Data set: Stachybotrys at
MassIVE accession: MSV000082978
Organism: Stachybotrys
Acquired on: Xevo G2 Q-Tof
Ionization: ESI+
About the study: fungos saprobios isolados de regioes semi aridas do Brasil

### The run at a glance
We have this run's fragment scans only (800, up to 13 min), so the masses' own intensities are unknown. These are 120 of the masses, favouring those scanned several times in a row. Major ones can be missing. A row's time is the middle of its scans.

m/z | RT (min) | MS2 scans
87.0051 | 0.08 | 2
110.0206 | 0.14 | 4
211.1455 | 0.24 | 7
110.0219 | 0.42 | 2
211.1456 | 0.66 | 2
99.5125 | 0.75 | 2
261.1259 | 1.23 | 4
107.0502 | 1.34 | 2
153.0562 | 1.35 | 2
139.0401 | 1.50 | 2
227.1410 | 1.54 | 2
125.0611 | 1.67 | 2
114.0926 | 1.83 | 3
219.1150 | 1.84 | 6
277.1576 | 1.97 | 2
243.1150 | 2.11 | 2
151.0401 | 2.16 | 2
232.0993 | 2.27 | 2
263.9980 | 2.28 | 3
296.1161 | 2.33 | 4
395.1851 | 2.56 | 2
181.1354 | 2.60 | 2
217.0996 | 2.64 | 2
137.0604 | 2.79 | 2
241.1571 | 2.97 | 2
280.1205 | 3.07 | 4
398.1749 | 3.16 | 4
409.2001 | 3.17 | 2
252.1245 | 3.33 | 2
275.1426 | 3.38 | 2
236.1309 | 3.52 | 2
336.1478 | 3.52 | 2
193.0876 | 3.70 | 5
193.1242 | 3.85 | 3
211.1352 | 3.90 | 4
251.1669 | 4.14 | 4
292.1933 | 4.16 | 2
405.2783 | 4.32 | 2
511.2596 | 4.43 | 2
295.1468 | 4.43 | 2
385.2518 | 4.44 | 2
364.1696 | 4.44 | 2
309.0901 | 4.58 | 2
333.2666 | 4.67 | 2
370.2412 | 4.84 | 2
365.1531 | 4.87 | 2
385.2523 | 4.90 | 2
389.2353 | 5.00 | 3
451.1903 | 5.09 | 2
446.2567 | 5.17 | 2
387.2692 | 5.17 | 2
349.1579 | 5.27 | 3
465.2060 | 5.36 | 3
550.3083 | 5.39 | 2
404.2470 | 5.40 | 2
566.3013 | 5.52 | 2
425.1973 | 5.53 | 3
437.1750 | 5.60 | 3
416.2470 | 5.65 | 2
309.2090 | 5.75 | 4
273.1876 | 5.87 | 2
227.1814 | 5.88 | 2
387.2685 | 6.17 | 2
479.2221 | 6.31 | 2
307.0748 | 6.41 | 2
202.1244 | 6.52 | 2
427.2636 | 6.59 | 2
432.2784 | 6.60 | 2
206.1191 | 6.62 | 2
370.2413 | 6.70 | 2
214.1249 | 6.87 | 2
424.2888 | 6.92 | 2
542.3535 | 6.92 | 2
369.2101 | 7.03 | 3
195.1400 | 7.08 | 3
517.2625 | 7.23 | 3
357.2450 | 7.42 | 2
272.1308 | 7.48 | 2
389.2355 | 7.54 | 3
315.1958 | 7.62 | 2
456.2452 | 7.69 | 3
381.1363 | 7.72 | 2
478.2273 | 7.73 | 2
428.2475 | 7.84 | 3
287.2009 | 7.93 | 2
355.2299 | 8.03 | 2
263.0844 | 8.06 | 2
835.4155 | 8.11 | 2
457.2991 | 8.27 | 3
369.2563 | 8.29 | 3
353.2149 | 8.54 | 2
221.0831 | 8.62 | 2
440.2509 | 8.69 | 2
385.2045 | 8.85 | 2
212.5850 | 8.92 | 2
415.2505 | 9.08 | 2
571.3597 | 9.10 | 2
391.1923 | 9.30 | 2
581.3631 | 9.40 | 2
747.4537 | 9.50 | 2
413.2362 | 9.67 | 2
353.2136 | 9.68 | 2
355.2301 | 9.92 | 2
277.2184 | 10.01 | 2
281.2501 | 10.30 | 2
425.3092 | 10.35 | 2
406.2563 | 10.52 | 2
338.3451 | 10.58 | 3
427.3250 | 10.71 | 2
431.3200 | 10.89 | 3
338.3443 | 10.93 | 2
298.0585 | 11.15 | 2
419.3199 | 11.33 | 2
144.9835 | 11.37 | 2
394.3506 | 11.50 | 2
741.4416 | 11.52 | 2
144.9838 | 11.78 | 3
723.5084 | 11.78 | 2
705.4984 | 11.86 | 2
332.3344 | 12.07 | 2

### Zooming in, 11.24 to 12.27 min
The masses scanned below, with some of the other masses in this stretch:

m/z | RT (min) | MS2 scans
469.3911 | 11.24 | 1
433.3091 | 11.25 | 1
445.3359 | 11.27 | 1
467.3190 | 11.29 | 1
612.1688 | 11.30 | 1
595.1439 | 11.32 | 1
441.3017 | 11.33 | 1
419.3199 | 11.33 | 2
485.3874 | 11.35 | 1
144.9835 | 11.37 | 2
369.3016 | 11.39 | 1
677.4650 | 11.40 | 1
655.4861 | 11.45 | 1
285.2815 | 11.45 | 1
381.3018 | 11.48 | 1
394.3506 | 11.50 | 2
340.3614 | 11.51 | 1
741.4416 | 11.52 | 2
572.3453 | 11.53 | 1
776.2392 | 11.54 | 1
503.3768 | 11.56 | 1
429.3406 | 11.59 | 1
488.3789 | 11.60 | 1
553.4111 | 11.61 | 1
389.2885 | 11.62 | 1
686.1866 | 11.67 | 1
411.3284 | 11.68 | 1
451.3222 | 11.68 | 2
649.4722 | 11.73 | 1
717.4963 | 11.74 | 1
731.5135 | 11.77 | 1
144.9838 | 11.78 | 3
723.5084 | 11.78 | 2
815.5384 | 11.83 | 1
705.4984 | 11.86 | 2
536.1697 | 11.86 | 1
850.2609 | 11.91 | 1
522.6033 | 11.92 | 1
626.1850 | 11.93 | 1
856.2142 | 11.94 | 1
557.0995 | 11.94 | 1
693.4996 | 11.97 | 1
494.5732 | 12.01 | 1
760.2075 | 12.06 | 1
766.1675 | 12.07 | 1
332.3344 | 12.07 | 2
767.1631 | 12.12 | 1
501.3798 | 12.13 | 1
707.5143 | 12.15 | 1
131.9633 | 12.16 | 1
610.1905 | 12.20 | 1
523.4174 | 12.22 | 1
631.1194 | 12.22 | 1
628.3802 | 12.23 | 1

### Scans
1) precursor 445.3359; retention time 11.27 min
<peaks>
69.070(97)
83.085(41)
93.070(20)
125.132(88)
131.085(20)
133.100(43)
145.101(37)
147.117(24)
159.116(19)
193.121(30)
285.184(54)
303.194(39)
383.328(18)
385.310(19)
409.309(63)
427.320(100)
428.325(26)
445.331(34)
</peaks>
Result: C28H45O4+; most likely C28H44O4 as [M+H]+. No structure assigned. Confidence 0.87.
Assigned peaks:
- 445.331 C28H45O4+ precursor
- 427.320 C28H43O3+ (loss of H2O)
- 409.309 C28H41O2+ (loss of 2 H2O)
- 385.310 C26H41O2+ (loss of C2H4O2)
- 383.328 C27H43O+ (loss of CH2O3)
- 303.194 C19H27O3+
- 285.184 C19H25O2+
- 193.121 C12H17O2+
- 159.116 C12H15+
- 147.117 C11H15+
- 145.101 C11H13+
- 133.100 C10H13+
- 131.085 C10H11+
- 125.132 C9H17+
- 93.070 C7H9+
- 83.085 C6H11+
- 69.070 C5H9+
Possible structures for C28H44O4 [M+H]+ (probability):
- 3beta,5alpha,9alpha-trihydroxyergosta-7,22-dien-6-one, CC(C)C(C)C=CC(C)C1CCC2C3=CC(=O)C4(O)CC(O)CCC4(C)C3(O)CCC21C 0.33
- CC(C)C(C)C=CC(C)C1CCC2C3(CCC12C)CC(=O)C1(O)CC(O)CCC1(C)C3=O 0.08
- CC(C)C(C)C=CC(C)C1CCC2C1(C)CCC1C23OOC2(C=C3O)CC(O)CCC12C 0.07
- 5,9-Epidioxy-3-hydroxyergost-7-en-6-one, CC(C)C(C)CCC(C)C1CCC2C3=CC(=O)C45CC(O)CCC4(C)C3(CCC21C)OO5 0.03
- something else 0.49

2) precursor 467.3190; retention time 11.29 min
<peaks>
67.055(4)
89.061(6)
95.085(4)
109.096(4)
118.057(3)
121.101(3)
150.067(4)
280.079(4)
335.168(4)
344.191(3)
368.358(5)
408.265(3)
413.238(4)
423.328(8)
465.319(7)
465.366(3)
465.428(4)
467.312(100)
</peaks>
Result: Elutes with scan 1, and the two masses fit one molecule, C28H44O4, as [M+H]+ there and [M+Na]+ here. The ion is then C28H44NaO4+.

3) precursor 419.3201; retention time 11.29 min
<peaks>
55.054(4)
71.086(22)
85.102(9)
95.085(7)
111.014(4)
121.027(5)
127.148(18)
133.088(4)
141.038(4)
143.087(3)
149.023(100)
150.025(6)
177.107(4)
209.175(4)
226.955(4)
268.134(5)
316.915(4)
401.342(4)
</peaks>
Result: C26H43O4+; most likely C26H42O4 as [M+H]+. No structure assigned. Confidence 0.84. Likely class: Benzene and substituted derivatives.
Assigned peaks:
- 149.023 C8H5O3+
- 127.148 C9H19+
- 121.027 C7H5O2+
- 95.085 C7H11+
- 71.086 C5H11+
- 55.054 C4H7+

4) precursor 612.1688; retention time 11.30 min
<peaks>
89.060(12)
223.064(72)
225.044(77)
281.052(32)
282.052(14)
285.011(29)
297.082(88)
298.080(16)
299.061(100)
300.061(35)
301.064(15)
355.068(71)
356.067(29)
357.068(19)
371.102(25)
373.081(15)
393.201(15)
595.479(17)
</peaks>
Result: Small ions: 89.060 C4H9O2+. No formula scored well. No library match.

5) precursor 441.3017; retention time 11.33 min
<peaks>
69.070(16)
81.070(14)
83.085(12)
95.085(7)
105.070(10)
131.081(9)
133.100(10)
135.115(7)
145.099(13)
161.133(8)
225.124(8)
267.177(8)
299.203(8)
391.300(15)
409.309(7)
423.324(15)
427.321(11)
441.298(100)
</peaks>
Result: Elutes with scan 3, and the two masses fit one molecule, C26H42O4, as [M+H]+ there and [M+Na]+ here. So this ion is probably C26H42NaO4+.
Assigned peaks:
- 441.298 C26H42NaO4+ precursor
- 225.124 C14H18NaO+
- 161.133 C12H17+
- 133.100 C10H13+
- 105.070 C8H9+
- 95.085 C7H11+
- 83.085 C6H11+
- 81.070 C6H9+
- 69.070 C5H9+

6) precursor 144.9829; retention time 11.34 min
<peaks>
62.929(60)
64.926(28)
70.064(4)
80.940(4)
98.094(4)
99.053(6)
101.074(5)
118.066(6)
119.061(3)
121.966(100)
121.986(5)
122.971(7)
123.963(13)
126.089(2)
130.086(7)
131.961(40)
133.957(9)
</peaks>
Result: Likely inorganic or metal-containing ion. Confidence 0.80.

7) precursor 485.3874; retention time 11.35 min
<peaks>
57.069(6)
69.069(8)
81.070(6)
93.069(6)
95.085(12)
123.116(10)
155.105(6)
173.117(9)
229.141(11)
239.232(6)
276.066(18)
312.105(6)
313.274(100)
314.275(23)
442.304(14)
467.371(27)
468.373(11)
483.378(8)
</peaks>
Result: Tentative composition C28H53O6+.
Assigned peaks:
- 467.371 C28H51O5+ (loss of H2O)
- 313.274 C19H37O3+
- 173.117 C9H17O3+
- 155.105 C9H15O2+
- 123.116 C9H15+
- 95.085 C7H11+
- 93.069 C7H9+
- 81.070 C6H9+
- 69.069 C5H9+
- 57.069 C4H9+

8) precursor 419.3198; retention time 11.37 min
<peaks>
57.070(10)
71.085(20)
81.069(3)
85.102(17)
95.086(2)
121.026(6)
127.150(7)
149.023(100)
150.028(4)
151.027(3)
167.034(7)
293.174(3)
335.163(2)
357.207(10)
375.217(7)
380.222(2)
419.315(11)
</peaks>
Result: [M+H]+ of C26H42O4; probably Diisononyl phthalate, CC(C)CCCCCCOC(=O)c1ccccc1C(=O)OCCCCCCC(C)C or a near isomer. Confidence 0.72. Likely class: Benzene and substituted derivatives.
Assigned peaks:
- 419.315 C26H43O4+ precursor
- 167.034 C8H7O4+
- 149.023 C8H5O3+
- 85.102 C6H13+
- 71.085 C5H11+
- 57.070 C4H9+

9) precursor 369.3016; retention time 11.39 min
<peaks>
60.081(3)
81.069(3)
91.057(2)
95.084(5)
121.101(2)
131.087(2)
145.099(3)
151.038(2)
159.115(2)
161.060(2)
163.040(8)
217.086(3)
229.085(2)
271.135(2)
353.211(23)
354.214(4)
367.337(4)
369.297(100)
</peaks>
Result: Tentative composition C22H41O4+. This spectrum alone may not be enough to confirm it.

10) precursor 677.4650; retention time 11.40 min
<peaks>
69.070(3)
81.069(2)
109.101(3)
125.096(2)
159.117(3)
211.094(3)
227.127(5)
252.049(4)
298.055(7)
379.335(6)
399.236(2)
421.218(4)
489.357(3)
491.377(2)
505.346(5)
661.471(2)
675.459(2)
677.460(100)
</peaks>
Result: Ion formula C37H66NaO9+; adduct and structure open. Confidence 0.93. Likely class: Glycerolipids. A better scan would help confirm this.
Assigned peaks:
- 677.460 C37H66NaO9+ precursor
- 505.346 C28H50NaO6+
- 421.218 C21H34NaO7+
- 227.127 C12H19O4+
- 211.094 C9H16NaO4+
- 159.117 C12H15+
- 125.096 C8H13O+
- 109.101 C8H13+
- 81.069 C6H9+
- 69.070 C5H9+

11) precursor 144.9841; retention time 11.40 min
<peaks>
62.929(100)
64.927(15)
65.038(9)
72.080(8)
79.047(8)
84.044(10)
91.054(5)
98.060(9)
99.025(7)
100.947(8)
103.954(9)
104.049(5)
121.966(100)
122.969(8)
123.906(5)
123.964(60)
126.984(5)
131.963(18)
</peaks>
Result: Likely inorganic or metal-containing ion. Confidence 0.80.

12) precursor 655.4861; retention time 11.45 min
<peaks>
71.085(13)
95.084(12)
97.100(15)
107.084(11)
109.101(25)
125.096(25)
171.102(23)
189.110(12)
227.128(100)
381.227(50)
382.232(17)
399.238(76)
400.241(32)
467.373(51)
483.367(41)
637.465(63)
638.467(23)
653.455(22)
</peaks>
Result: Tentative composition C37H67O9+.
Assigned peaks:
- 637.465 C37H65O8+ (loss of H2O)
- 483.367 C28H51O6+
- 467.373 C28H51O5+
- 399.238 C21H35O7+
- 381.227 C21H33O6+
- 227.128 C12H19O4+
- 171.102 C9H15O3+
- 125.096 C8H13O+
- 109.101 C8H13+
- 107.084 C8H11+
- 97.100 C7H13+
- 71.085 C5H11+

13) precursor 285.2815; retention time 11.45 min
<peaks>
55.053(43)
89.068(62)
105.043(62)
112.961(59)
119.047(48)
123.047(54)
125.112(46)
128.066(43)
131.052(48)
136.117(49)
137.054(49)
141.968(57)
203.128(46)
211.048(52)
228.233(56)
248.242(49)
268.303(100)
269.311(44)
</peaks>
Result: Tentative composition C18H37O2+.

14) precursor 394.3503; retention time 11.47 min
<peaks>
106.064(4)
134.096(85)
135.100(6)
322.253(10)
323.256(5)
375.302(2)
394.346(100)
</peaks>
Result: Tentatively DODPA, CC(C)(C)CC(C)(C)c1ccc(Nc2ccc(C(C)(C)CC(C)(C)C)cc2)cc1 (C28H43N, [M+H]+). Confidence 0.70. Likely class: Benzene and substituted derivatives.
Assigned peaks:
- 394.346 C28H44N+ precursor
- 322.253 C23H32N+ (loss of C5H12)
- 134.096 C9H12N+
- 106.064 C7H8N+
Possible structures for C28H43N [M+H]+ (probability):
- DODPA, CC(C)(C)CC(C)(C)c1ccc(Nc2ccc(C(C)(C)CC(C)(C)C)cc2)cc1 0.70
- CCCCCC(C)(C)c1ccc(Nc2ccc(C(C)(C)CCCCC)cc2)cc1 0.12
- CCC(C)(C)C(C)(C)c1ccc(Nc2ccc(C(C)(C)C(C)(C)CC)cc2)cc1 0.04
- something else 0.14

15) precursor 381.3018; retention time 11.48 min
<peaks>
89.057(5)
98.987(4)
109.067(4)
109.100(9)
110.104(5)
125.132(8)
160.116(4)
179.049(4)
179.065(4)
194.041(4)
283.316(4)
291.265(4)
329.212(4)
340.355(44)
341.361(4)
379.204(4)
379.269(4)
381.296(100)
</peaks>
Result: Ion formula C21H42NaO4+; adduct and structure open. This ion alone may not settle the call.

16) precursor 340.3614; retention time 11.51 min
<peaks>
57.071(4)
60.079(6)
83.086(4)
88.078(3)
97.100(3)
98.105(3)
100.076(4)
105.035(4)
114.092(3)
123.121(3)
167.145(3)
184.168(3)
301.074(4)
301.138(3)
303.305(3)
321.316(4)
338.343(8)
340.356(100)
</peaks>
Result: Tentative composition C22H46NO+. This spectrum alone may not be enough to confirm it.

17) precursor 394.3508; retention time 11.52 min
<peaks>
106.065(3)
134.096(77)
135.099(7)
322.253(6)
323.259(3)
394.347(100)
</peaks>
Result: Tentatively DODPA, CC(C)(C)CC(C)(C)c1ccc(Nc2ccc(C(C)(C)CC(C)(C)C)cc2)cc1 (C28H43N, [M+H]+). Confidence 0.53. Likely class: Benzene and substituted derivatives.
Assigned peaks:
- 394.347 C28H44N+ precursor
- 322.253 C23H32N+ (loss of C5H12)
- 134.096 C9H12N+
Possible structures for C28H43N [M+H]+ (probability):
- DODPA, CC(C)(C)CC(C)(C)c1ccc(Nc2ccc(C(C)(C)CC(C)(C)C)cc2)cc1 0.53
- CCCCCC(C)(C)c1ccc(Nc2ccc(C(C)(C)CCCCC)cc2)cc1 0.11
- CCCC(C)C(C)(C)c1ccc(Nc2ccc(C(C)(C)C(C)CCC)cc2)cc1 0.07
- CCC(C)(C)C(C)(C)c1ccc(Nc2ccc(C(C)(C)C(C)(C)CC)cc2)cc1 0.03
- something else 0.26

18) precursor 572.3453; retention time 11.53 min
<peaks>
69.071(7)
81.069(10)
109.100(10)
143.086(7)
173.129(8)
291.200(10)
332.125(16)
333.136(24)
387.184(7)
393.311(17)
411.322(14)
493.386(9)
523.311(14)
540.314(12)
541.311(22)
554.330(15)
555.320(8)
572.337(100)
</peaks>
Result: Precursor loses H2O to 554.330, CH4O to 540.314. Small ions: 143.086 C11H11+, 81.069 C6H9+, 69.071 C5H9+. No formula scored well. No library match.

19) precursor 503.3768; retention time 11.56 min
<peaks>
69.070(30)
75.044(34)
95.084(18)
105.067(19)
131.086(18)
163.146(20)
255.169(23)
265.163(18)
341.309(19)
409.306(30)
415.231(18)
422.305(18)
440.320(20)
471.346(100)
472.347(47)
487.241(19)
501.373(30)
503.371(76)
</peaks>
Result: Tentative composition C31H51O5+. Some main peaks are unassigned, so the spectrum may be mixed.

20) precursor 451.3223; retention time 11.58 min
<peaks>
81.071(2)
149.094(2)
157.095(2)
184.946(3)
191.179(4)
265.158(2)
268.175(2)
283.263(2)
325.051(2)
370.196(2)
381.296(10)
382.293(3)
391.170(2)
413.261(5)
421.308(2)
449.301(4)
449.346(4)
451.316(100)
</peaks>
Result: Tentative composition C30H43O3+. May be an in-source fragment.

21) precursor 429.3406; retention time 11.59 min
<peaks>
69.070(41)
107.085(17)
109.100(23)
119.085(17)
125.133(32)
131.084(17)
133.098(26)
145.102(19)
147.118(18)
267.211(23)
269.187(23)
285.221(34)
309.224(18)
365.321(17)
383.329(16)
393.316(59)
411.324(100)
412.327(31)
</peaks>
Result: C28H45O3+; most likely C28H44O3 as [M+H]+. No structure assigned. Confidence 0.84.
Assigned peaks:
- 411.324 C28H43O2+ (loss of H2O)
- 393.316 C28H41O+ (loss of 2 H2O)
- 383.329 C27H43O+ (loss of CH2O2)
- 365.321 C27H41+ (loss of CH2O2 + H2O)
- 285.221 C20H29O+
- 267.211 C20H27+
- 145.102 C11H13+
- 131.084 C10H11+
- 125.133 C9H17+
- 119.085 C9H11+
- 107.085 C8H11+
- 69.070 C5H9+
Possible structures for C28H44O3 [M+H]+ (probability):
- CC(C)C(C)C=CC(C)C1CCC2C3=CC(O)C45CC(O)CCC4(C)C3(CCC21C)O5 0.07
- 3beta,5alpha-dihydroxyergosta-7,22-dien-6-one, CC(C)C(C)C=CC(C)C1CCC2C3=CC(=O)C4(O)CC(O)CCC4(C)C3CCC21C 0.04
- 5beta,6beta-epoxy-ergosta-8(14),22-diene-3beta,7beta-diol, CC(C)C(C)C=CC(C)C1CCC2=C3C(O)C4OC45CC(O)CCC5(C)C3CCC21C 0.04
- something else 0.85

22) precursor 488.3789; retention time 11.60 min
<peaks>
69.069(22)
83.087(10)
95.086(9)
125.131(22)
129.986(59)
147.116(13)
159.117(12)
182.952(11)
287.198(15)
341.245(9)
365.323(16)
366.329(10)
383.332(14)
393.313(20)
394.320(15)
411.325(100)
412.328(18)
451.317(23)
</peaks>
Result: C30H50NO4+; most likely C30H46O4 as [M+NH4]+. No structure assigned. Confidence 0.98.
Assigned peaks:
- 411.325 C28H43O2+ (loss of C2H7NO2)
- 394.320 C28H42O+•
- 393.313 C28H41O+
- 383.332 C27H43O+
- 341.245 C23H33O2+
- 159.117 C12H15+
- 147.116 C11H15+
- 125.131 C9H17+
- 95.086 C7H11+
- 69.069 C5H9+

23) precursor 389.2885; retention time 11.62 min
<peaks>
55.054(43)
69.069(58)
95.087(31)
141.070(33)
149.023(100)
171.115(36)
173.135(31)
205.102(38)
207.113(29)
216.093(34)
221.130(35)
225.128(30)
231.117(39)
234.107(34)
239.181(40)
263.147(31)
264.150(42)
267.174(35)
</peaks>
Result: Small ions: 141.070 C11H9+, 69.069 C5H9+, 55.054 C4H7+. No formula scored well. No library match.

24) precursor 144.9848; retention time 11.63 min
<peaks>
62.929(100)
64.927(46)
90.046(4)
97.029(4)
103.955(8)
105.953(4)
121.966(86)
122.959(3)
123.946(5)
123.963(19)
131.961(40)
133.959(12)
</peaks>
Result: Likely inorganic or metal-containing ion. Confidence 0.80.

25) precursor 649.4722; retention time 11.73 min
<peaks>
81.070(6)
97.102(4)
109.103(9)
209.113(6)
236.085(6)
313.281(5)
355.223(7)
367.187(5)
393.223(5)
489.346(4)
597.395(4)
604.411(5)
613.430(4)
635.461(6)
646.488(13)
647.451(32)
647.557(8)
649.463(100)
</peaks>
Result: Small ions: 97.102 C7H13+, 81.070 C6H9+. No formula scored well. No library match.

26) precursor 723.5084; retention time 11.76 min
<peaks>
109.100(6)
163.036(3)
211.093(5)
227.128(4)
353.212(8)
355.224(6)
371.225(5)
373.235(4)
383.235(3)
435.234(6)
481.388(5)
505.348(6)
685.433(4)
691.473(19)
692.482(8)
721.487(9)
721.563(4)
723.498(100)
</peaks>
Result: C39H72NaO10+; most likely C39H72O10 as [M+Na]+. No structure assigned. Confidence 0.86. Likely class: Glycerolipids. A better scan would help confirm this.
Assigned peaks:
- 723.498 C39H72NaO10+ precursor
- 692.482 C38H69NaO9+•
- 691.473 C38H68NaO9+ (loss of CH4O)
- 505.348 C28H50NaO6+
- 435.234 C22H36NaO7+
- 371.225 C16H35O9+
- 353.212 C23H29O3+
- 227.128 C12H19O4+
- 211.093 C9H16NaO4+
- 163.036 C7H8NaO3+
- 109.100 C8H13+

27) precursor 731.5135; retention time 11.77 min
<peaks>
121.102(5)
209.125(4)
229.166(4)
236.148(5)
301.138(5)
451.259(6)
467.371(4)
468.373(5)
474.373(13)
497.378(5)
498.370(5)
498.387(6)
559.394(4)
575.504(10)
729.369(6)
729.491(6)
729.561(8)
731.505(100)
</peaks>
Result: Small ions: 121.102 C9H13+. No formula scored well. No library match.

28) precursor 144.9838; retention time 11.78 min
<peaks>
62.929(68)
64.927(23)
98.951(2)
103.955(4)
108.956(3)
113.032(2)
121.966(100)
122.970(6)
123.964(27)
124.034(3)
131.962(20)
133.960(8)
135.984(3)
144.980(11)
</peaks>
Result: Likely inorganic or metal-containing ion. Confidence 0.80.

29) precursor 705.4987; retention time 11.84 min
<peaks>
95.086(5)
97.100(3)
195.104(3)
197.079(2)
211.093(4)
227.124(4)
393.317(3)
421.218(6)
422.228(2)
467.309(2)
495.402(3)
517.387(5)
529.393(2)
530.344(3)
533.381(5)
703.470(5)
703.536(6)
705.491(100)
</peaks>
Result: Small ions: 97.100 C7H13+, 95.086 C7H11+. No formula scored well. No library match.

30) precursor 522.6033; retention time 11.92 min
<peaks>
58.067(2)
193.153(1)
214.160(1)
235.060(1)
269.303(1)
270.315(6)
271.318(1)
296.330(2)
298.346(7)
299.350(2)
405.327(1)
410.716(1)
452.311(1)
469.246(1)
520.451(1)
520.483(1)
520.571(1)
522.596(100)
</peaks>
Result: Ion formula C36H76N+; adduct and structure open.

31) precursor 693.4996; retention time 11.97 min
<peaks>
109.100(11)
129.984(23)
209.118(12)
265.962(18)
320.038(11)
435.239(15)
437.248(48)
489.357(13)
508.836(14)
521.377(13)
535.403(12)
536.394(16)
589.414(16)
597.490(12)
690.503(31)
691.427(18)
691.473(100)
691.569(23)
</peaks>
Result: Small ions: 109.100 C8H13+. No formula scored well. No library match.

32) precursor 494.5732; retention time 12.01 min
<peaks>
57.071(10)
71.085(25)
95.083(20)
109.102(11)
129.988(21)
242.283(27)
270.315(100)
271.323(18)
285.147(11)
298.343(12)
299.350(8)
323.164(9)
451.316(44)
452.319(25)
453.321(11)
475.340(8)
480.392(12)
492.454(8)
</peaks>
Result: Small ions: 109.102 C8H13+, 71.085 C5H11+. No formula scored well. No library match.

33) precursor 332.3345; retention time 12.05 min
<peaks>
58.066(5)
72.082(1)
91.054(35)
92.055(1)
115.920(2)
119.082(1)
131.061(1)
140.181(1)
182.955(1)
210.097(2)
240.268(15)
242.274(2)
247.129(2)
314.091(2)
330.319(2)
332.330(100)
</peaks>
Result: [M]+ of C23H42N; probably Benzyl-dimethyl-tetradecylammonium, CCCCCCCCCCCCCC[N+](C)(C)Cc1ccccc1 or a near isomer. Confidence 0.86. Likely class: Benzene and substituted derivatives. A better scan would help confirm this.
Assigned peaks:
- 332.330 C23H42N+ precursor
- 240.268 C16H34N+ (loss of C7H8)
- 91.054 C7H7+

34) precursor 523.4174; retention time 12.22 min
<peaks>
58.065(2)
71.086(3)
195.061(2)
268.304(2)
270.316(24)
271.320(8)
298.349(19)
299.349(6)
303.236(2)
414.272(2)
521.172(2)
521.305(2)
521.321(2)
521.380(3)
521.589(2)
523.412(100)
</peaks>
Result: Small ions: 71.086 C5H11+, 58.065 C3H8N+. No formula scored well. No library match.

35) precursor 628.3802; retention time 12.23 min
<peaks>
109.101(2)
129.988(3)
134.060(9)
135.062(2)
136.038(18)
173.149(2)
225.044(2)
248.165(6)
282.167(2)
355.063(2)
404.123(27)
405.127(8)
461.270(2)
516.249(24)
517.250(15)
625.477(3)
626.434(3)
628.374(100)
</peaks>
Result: Small ions: 109.101 C8H13+. No formula scored well. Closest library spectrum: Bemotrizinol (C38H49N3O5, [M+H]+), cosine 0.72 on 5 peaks; too weak to name it.

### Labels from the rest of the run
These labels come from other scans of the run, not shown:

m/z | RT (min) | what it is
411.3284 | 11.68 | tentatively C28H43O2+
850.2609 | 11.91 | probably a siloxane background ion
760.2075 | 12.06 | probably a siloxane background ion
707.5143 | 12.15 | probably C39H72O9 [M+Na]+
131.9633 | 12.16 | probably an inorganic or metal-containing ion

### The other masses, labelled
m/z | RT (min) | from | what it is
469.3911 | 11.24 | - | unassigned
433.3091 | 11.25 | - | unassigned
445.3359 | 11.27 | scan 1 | probably C28H44O4 [M+H]+
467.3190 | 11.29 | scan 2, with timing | probably [M+Na]+ of the molecule that gives 445.3359 (C28H44O4)
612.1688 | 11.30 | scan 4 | unassigned
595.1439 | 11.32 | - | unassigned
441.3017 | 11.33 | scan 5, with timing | probably [M+Na]+ of the molecule that gives 419.3199 (likely Diisononyl phthalate or an isomer), usually a lab contaminant
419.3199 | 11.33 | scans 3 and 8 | likely Diisononyl phthalate or an isomer, C26H42O4 [M+H]+, usually a lab contaminant
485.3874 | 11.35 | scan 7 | tentatively C28H53O6+
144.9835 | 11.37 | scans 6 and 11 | probably an inorganic or metal-containing ion
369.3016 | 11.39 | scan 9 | tentatively C22H41O4+
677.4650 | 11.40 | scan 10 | probably C37H66NaO9+
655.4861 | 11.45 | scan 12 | tentatively C37H67O9+
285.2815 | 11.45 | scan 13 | tentatively C18H37O2+
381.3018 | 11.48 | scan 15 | probably C21H42NaO4+
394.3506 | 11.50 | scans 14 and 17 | tentatively DODPA, C28H43N [M+H]+, usually a lab contaminant
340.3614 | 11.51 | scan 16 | tentatively C22H46NO+
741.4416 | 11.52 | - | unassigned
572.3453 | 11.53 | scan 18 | unassigned
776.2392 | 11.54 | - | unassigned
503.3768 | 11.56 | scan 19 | tentatively C31H51O5+ (the spectrum may be mixed)
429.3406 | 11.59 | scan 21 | probably C28H44O3 [M+H]+
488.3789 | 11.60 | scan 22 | probably C30H46O4 [M+NH4]+
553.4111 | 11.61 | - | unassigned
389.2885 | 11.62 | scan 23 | unassigned
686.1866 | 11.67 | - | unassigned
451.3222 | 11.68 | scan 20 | tentatively C30H43O3+
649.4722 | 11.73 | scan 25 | unassigned
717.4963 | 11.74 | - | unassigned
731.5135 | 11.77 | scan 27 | unassigned
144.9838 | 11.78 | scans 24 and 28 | probably an inorganic or metal-containing ion
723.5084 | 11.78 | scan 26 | probably C39H72O10 [M+Na]+
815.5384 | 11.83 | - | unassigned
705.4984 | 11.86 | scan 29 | unassigned
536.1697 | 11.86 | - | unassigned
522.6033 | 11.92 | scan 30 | probably C36H76N+
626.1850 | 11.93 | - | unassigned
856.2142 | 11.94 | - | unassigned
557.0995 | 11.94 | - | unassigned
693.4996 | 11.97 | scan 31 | unassigned
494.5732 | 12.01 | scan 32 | unassigned
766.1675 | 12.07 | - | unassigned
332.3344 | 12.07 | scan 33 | likely Benzyl-dimethyl-tetradecylammonium or an isomer, C23H42N [M]+, usually a lab contaminant
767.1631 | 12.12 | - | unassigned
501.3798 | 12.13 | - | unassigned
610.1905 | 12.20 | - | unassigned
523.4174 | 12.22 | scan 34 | unassigned
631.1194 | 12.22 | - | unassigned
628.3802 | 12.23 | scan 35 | unassigned

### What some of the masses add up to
- At 11.27 min, 2 masses probably come from one molecule, C28H44O4: 445.3359 [M+H]+ and 467.3190 [M+Na]+.
- At 11.33 min, 2 masses probably come from one molecule, likely Diisononyl phthalate or an isomer (C26H42O4), usually a lab contaminant: 419.3199 [M+H]+ and 441.3017 [M+Na]+.